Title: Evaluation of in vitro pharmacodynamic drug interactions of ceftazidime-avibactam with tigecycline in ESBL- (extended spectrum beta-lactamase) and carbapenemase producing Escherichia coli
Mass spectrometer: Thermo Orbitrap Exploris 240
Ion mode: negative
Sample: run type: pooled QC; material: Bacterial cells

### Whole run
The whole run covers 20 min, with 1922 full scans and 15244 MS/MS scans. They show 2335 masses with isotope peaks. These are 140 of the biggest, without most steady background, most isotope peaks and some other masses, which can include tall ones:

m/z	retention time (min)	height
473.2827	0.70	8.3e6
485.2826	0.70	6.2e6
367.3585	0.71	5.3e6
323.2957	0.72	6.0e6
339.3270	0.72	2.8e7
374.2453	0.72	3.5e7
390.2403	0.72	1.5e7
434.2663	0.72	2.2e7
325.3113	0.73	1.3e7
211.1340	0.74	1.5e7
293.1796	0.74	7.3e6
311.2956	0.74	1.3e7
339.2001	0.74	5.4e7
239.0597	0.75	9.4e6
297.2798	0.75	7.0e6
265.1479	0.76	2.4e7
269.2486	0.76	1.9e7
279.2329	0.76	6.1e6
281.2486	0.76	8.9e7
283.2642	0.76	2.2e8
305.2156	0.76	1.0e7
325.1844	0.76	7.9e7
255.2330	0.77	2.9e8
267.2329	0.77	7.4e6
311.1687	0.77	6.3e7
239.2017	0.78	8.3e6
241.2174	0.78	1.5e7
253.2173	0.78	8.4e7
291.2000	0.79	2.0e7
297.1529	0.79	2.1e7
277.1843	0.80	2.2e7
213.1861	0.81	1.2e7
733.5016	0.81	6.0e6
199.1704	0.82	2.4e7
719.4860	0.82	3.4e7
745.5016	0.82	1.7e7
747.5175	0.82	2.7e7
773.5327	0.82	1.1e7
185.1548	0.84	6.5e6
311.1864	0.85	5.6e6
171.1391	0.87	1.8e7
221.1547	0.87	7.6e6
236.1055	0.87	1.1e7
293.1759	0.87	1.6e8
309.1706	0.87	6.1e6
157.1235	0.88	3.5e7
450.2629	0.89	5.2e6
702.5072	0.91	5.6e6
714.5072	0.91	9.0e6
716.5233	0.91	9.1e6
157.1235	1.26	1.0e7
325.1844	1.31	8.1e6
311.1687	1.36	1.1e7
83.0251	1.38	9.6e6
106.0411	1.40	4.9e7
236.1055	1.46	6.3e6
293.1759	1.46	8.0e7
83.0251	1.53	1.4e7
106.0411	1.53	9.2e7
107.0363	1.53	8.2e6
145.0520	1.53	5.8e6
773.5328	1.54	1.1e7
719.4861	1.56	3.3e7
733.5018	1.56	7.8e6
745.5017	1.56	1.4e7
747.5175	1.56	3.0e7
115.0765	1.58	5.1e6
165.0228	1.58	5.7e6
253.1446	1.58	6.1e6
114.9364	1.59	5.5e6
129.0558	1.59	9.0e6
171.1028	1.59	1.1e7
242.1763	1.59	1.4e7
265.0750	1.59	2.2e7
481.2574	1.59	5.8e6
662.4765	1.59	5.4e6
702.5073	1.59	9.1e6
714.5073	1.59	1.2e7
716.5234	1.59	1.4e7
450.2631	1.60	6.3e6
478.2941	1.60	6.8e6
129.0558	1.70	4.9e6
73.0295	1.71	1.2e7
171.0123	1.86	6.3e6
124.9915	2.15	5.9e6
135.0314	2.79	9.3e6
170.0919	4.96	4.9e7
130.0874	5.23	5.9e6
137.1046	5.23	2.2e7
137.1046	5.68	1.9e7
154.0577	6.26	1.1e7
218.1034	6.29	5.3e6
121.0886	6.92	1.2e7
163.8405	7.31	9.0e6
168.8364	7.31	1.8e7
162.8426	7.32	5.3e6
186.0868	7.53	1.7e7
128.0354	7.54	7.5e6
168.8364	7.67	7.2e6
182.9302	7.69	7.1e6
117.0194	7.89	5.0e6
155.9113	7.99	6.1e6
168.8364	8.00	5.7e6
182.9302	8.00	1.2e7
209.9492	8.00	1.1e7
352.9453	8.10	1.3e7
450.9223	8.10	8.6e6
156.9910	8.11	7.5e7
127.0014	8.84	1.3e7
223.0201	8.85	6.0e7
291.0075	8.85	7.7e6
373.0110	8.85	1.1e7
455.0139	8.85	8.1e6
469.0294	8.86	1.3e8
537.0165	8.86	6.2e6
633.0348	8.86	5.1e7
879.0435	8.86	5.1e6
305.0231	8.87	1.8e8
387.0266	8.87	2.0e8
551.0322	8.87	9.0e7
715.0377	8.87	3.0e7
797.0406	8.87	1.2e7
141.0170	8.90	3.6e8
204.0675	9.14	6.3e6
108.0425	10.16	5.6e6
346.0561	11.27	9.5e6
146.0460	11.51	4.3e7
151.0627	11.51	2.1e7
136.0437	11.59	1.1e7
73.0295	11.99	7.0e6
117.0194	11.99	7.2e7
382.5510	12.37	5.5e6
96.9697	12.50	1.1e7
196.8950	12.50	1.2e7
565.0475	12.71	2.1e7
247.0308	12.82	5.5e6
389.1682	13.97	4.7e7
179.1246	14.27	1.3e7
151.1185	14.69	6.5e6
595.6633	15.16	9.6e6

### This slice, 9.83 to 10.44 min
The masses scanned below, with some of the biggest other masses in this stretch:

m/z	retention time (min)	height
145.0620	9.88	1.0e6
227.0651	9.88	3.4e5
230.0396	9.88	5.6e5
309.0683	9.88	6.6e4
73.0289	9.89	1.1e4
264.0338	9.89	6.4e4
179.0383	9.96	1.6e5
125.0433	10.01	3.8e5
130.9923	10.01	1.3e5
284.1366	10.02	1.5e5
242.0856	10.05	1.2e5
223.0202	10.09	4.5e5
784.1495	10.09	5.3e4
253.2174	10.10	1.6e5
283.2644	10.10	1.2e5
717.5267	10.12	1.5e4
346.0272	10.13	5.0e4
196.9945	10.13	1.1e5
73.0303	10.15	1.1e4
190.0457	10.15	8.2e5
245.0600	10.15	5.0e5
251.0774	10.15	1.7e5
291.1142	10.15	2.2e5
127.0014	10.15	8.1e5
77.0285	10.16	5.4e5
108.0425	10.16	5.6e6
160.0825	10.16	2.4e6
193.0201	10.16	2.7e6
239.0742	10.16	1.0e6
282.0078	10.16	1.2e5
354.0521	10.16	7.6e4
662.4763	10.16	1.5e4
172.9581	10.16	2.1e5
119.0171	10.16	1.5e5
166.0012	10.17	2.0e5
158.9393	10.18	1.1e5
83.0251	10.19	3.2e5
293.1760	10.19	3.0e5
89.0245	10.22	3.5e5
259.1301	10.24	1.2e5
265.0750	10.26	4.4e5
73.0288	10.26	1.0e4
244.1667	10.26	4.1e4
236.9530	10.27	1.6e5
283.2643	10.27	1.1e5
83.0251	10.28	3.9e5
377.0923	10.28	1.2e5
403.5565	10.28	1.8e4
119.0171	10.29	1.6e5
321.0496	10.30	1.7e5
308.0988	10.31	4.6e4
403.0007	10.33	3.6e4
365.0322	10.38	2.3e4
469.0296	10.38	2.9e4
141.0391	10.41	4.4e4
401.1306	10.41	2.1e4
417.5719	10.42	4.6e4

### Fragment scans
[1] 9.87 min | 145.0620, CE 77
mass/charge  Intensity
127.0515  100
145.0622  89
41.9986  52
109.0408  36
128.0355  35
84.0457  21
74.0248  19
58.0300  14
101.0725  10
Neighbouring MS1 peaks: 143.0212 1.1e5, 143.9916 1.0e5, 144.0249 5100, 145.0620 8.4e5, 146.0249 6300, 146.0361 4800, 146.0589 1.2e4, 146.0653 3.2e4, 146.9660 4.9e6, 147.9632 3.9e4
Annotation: Ion formula C5H9N2O3-; adduct and structure open. Likely class: Carboxylic acids and derivatives.
Assigned peaks:
145.0622 = precursor
128.0355 = C5H6NO3- (NH3 lost)
127.0515 = C5H7N2O2- (H2O lost)
109.0408 = C5H5N2O- (2 H2O lost)
101.0725 = C4H9N2O- (CO2 lost)
84.0457 = C4H6NO- (CH3NO2 lost)
74.0248 = C2H4NO2- (C3H5NO lost)
58.0300 = C2H4NO- (C3H5NO2 lost)
41.9986 = CNO-

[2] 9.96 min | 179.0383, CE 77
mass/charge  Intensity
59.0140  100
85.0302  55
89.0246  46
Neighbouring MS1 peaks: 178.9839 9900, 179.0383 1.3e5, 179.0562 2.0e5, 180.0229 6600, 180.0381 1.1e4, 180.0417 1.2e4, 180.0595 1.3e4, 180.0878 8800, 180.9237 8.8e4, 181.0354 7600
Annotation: C6H11O4S-; most likely C6H12O4S as [M-H]-. No structure assigned.
Candidates for C6H12O4S [M-H]-, with the chance of each:
CC(O)(C=S)C(O)C(O)CO, p=0.14
5-(2-sulfanylethyl)oxolane-2,3,4-triol, OC1OC(CCS)C(O)C1O, p=0.04
something else, p=0.82
Assigned peaks:
89.0246 = C3H5O3- (C3H6OS lost)
85.0302 = C4H5O2- (C2H6O2S lost)
59.0140 = C2H3O2-

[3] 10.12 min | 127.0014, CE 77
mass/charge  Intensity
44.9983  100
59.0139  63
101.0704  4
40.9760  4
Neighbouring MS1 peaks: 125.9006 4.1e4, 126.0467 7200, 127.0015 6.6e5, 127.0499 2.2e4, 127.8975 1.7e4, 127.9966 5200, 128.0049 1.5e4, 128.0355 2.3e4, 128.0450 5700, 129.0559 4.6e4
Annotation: Probably not a sample metabolite as such: salt cluster ion, C3H4O4Na-.

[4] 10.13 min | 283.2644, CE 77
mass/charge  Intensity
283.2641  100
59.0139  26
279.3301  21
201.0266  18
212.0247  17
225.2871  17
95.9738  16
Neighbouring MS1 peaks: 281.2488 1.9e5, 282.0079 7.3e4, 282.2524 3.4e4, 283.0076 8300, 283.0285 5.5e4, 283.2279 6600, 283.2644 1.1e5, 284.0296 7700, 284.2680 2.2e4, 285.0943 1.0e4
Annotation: C18H35O2-; most likely C18H36O2 as [M-H]-. No structure assigned.

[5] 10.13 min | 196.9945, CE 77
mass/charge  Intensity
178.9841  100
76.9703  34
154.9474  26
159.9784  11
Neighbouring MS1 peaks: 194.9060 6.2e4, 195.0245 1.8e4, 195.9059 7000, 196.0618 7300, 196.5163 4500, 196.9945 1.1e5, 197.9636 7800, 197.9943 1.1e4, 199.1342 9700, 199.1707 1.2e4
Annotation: Likely inorganic or metal-containing ion. This scan alone may not settle the call.

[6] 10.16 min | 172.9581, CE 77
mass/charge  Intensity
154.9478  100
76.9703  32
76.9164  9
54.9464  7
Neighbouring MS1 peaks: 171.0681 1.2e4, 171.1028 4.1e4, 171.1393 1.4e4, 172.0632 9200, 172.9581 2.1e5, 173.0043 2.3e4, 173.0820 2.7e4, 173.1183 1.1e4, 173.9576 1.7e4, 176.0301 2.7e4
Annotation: Ion formula C2H5O5S2-; adduct and structure open. This scan alone may not settle the call.
Assigned peaks:
154.9478 = C2H3O4S2- (H2O lost)
76.9703 = CHO2S- (CH4O3S lost)

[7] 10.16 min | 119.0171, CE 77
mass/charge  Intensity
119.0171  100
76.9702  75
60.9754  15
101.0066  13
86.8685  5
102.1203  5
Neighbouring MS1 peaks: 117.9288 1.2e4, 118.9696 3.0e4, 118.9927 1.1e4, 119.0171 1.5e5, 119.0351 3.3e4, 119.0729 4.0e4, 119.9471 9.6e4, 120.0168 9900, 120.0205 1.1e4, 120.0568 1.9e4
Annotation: Tentative composition C4H7O2S-. Likely class: Sulfonyls.
Assigned peaks:
119.0171 = precursor
101.0066 = C4H5OS- (H2O lost)
76.9702 = CHO2S- (C3H6 lost)
60.9754 = CHOS- (C3H6O lost)

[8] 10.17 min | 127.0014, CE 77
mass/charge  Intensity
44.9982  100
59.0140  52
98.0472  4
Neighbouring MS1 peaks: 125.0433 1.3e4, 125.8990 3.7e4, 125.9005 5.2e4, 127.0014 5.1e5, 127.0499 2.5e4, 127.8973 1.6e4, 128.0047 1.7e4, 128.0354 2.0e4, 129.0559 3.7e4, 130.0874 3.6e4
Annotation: Probably not a sample metabolite as such: salt cluster ion, C3H4O4Na-.

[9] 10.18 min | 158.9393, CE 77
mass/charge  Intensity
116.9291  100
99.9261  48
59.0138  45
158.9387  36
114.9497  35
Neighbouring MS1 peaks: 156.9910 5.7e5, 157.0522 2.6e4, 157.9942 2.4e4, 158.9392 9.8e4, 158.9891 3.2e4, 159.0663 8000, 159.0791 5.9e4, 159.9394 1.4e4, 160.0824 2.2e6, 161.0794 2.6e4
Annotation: Likely inorganic or metal-containing ion. The spectrum may be mixed.

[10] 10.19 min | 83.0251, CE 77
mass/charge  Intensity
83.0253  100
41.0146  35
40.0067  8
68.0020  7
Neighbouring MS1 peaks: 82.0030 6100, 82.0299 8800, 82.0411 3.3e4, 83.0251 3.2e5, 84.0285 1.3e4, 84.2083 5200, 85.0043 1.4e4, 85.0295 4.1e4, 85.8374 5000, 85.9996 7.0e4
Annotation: C3H3N2O-; most likely C3H4N2O as [M-H]-. No structure assigned.
Candidates for C3H4N2O [M-H]-, with the chance of each:
N-cyanoacetamide, CC(=O)NC#N, p=0.43
something else, p=0.57
Assigned peaks:
83.0253 = precursor
68.0020 = C2N2O-•

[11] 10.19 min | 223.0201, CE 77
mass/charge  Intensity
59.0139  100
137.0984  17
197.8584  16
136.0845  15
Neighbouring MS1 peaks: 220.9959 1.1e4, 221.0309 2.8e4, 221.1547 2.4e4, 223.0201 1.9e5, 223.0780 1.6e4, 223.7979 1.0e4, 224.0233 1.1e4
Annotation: Probably not a sample metabolite as such: salt cluster ion, C6H9O6Na2-. This scan alone may not settle the call.

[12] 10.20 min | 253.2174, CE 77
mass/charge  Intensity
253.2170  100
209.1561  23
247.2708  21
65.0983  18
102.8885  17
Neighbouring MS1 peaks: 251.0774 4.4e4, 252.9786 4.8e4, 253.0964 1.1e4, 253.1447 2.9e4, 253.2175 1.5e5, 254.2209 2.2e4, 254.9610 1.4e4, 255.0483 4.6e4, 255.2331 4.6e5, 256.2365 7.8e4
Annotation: C16H29O2-; most likely C16H30O2 as [M-H]-. No structure assigned.

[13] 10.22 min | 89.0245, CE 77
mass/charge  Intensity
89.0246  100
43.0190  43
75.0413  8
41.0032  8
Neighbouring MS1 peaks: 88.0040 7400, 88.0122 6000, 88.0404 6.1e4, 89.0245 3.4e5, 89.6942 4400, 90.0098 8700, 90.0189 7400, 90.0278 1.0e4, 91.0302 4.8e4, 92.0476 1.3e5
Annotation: Ion formula C3H5O3-; adduct and structure open. Likely class: Hydroxy acids and derivatives.
Assigned peaks:
89.0246 = precursor
43.0190 = C2H3O- (CH2O2 lost)
41.0032 = C2HO- (CH4O2 lost)

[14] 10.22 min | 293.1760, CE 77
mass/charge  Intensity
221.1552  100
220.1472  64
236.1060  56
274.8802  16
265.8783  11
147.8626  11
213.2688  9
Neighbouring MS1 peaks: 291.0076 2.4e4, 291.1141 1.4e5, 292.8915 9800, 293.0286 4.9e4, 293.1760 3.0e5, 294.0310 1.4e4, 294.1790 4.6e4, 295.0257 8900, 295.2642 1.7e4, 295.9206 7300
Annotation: Tentative formulas, best first: C17H25O4- 0.85.

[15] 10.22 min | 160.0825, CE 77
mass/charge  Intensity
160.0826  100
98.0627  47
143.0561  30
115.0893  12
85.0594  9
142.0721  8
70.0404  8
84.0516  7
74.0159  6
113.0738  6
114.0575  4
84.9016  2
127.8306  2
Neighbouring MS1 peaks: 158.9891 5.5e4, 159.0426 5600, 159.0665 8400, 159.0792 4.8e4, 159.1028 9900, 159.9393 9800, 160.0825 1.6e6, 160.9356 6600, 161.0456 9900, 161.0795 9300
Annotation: Precursor loses NH3 to 143.0561, H2O to 142.0721.

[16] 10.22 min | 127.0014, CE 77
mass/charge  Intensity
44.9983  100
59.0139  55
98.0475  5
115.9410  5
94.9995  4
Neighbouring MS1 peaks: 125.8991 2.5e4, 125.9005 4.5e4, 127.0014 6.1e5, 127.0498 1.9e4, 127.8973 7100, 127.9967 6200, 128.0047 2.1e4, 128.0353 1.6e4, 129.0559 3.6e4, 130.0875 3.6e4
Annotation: Probably not a sample metabolite as such: salt cluster ion, C3H4O4Na-.

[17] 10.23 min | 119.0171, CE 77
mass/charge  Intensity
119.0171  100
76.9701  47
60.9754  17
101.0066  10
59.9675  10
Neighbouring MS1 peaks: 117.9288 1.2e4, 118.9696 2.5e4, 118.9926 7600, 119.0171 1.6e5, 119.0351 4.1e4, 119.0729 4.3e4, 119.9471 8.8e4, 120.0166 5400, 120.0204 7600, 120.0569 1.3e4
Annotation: Tentative composition C4H7O2S-. Likely class: Sulfonyls.
Assigned peaks:
119.0171 = precursor
101.0066 = C4H5OS- (H2O lost)
76.9701 = CHO2S- (C3H6 lost)
60.9754 = CHOS- (C3H6O lost)

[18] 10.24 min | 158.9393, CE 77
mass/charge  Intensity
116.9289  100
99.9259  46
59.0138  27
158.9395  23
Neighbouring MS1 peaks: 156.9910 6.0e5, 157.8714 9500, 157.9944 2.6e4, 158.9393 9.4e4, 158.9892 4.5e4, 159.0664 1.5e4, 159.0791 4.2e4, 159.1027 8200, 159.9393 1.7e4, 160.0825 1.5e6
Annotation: Likely inorganic or metal-containing ion. This scan alone may not settle the call. The spectrum may be mixed.

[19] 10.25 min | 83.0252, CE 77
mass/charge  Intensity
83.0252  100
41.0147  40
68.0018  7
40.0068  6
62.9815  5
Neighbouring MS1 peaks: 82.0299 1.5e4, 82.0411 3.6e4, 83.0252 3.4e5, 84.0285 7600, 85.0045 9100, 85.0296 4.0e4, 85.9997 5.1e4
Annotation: C3H3N2O-; most likely C3H4N2O as [M-H]-. No structure assigned.
Candidates for C3H4N2O [M-H]-, with the chance of each:
N-cyanoacetamide, CC(=O)NC#N, p=0.43
something else, p=0.57
Assigned peaks:
83.0252 = precursor
68.0018 = C2N2O-•

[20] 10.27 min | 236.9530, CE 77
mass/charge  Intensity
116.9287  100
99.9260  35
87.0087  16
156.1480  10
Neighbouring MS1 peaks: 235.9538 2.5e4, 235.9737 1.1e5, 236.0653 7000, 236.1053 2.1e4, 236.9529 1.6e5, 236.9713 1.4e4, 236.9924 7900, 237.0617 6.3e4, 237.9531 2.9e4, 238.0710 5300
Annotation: Likely inorganic or metal-containing ion. This scan alone may not settle the call.

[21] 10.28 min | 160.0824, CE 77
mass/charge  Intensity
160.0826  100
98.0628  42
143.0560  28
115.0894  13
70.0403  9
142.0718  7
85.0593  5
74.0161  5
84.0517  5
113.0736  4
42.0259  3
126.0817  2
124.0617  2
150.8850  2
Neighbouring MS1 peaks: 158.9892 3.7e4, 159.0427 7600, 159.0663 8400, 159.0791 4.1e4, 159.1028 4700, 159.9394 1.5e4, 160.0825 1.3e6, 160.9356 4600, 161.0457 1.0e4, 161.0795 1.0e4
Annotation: Precursor loses NH3 to 143.0560, H2O to 142.0718.

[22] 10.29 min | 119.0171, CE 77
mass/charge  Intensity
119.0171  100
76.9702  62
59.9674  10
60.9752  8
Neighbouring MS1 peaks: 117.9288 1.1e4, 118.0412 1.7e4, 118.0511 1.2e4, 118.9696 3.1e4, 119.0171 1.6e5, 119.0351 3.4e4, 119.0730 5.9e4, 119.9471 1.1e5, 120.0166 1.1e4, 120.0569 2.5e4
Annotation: Tentative composition C4H7O2S-. Likely class: Sulfonyls.
Assigned peaks:
119.0171 = precursor
76.9702 = CHO2S- (C3H6 lost)
60.9752 = CHOS- (C3H6O lost)

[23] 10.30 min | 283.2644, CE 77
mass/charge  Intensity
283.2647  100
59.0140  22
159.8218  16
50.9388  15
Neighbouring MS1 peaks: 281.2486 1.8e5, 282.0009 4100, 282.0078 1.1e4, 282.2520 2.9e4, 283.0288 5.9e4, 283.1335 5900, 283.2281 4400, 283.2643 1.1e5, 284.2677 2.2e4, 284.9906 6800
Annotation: C18H35O2-; most likely C18H36O2 as [M-H]-. No structure assigned.

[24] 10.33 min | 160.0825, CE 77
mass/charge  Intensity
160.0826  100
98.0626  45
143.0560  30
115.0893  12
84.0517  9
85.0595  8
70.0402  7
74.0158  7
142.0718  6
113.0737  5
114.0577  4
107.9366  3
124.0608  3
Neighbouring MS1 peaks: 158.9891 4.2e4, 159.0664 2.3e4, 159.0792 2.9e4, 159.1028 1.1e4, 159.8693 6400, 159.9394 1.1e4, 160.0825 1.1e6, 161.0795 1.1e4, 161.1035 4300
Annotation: Precursor loses NH3 to 143.0560, H2O to 142.0718.

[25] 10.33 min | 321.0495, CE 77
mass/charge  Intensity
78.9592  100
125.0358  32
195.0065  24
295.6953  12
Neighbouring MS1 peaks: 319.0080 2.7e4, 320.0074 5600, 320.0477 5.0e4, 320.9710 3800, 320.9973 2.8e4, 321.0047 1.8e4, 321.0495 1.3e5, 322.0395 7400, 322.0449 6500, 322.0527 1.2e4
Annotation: Ion formula C10H14N2O8P-; adduct and structure open. Likely class: Pyrimidine nucleotides.
Assigned peaks:
195.0065 = C5H8O6P-
125.0358 = C5H5N2O2-
78.9592 = O3P-

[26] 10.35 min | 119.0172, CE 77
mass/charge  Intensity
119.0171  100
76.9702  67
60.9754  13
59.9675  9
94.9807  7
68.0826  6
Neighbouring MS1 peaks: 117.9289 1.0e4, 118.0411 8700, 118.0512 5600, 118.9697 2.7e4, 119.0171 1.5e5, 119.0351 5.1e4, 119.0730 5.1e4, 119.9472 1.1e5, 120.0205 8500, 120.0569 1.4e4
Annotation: Tentative composition C4H7O2S-. Likely class: Sulfonyls.
Assigned peaks:
119.0171 = precursor
76.9702 = CHO2S- (C3H6 lost)
60.9754 = CHOS- (C3H6O lost)

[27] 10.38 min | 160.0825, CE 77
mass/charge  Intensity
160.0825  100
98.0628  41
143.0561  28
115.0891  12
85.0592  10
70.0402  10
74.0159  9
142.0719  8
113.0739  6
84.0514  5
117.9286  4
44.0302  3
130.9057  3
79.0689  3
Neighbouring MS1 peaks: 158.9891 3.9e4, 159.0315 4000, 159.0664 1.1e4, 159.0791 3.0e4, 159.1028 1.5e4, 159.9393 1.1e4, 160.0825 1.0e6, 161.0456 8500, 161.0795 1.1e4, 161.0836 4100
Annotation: Precursor loses NH3 to 143.0561, H2O to 142.0719.

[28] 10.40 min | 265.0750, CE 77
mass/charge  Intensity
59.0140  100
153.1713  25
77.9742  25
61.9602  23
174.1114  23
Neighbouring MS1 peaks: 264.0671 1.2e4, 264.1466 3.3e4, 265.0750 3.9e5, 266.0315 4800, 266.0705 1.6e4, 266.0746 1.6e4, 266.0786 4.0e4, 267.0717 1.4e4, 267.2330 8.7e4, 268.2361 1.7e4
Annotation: Tentative composition C10H17O6S-. This scan alone may not settle the call.
Assigned peaks:
59.0140 = C2H3O2-

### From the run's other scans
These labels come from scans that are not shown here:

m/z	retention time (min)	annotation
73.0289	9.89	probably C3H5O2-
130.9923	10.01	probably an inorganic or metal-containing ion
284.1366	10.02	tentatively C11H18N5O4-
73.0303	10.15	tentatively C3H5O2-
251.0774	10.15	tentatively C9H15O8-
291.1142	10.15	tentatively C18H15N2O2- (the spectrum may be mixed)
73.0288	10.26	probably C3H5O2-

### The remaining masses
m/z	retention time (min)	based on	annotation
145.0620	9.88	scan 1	C5H9N2O3-
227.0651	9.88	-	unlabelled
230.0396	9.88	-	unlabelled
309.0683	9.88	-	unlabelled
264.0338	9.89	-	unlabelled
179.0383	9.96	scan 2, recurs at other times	probably C6H12O4S [M-H]- (perhaps background, or a peak's tail)
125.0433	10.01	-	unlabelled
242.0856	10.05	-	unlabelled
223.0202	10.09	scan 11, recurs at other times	probably a salt cluster ion (perhaps background, or a peak's tail)
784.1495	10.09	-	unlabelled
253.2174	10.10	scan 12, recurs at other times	probably C16H30O2 [M-H]- (perhaps background, or a peak's tail)
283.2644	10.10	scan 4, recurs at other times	probably C18H36O2 [M-H]- (perhaps background, or a peak's tail)
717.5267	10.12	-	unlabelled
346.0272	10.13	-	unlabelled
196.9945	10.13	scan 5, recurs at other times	probably an inorganic or metal-containing ion (perhaps background, or a peak's tail)
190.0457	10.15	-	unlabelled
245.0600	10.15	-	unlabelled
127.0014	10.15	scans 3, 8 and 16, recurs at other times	probably a salt cluster ion (perhaps background, or a peak's tail)
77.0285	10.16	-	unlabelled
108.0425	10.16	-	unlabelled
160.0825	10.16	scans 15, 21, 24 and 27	unlabelled
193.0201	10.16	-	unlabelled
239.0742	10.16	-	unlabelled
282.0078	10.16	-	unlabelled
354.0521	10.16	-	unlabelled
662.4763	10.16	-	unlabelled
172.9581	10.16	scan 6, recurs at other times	probably C2H5O5S2- (perhaps background, or a peak's tail)
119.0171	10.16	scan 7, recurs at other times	tentatively C4H7O2S- (perhaps background, or a peak's tail)
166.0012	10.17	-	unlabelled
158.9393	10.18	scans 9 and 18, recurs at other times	probably an inorganic or metal-containing ion (perhaps background, or a peak's tail)
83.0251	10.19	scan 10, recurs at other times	probably C3H4N2O [M-H]- (perhaps background, or a peak's tail)
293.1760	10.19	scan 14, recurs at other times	unlabelled (perhaps background, or a peak's tail)
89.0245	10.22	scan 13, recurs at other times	C3H5O3- (perhaps background, or a peak's tail)
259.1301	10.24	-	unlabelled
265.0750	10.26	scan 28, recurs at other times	tentatively C10H17O6S- (perhaps background, or a peak's tail)
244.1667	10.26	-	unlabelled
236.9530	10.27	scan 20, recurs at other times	probably an inorganic or metal-containing ion (perhaps background, or a peak's tail)
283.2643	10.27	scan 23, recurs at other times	probably C18H36O2 [M-H]- (perhaps background, or a peak's tail)
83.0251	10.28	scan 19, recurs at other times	probably C3H4N2O [M-H]- (perhaps background, or a peak's tail)
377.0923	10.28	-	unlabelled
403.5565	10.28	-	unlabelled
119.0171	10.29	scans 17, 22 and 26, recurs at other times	tentatively C4H7O2S- (perhaps background, or a peak's tail)
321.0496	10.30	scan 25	C10H14N2O8P-
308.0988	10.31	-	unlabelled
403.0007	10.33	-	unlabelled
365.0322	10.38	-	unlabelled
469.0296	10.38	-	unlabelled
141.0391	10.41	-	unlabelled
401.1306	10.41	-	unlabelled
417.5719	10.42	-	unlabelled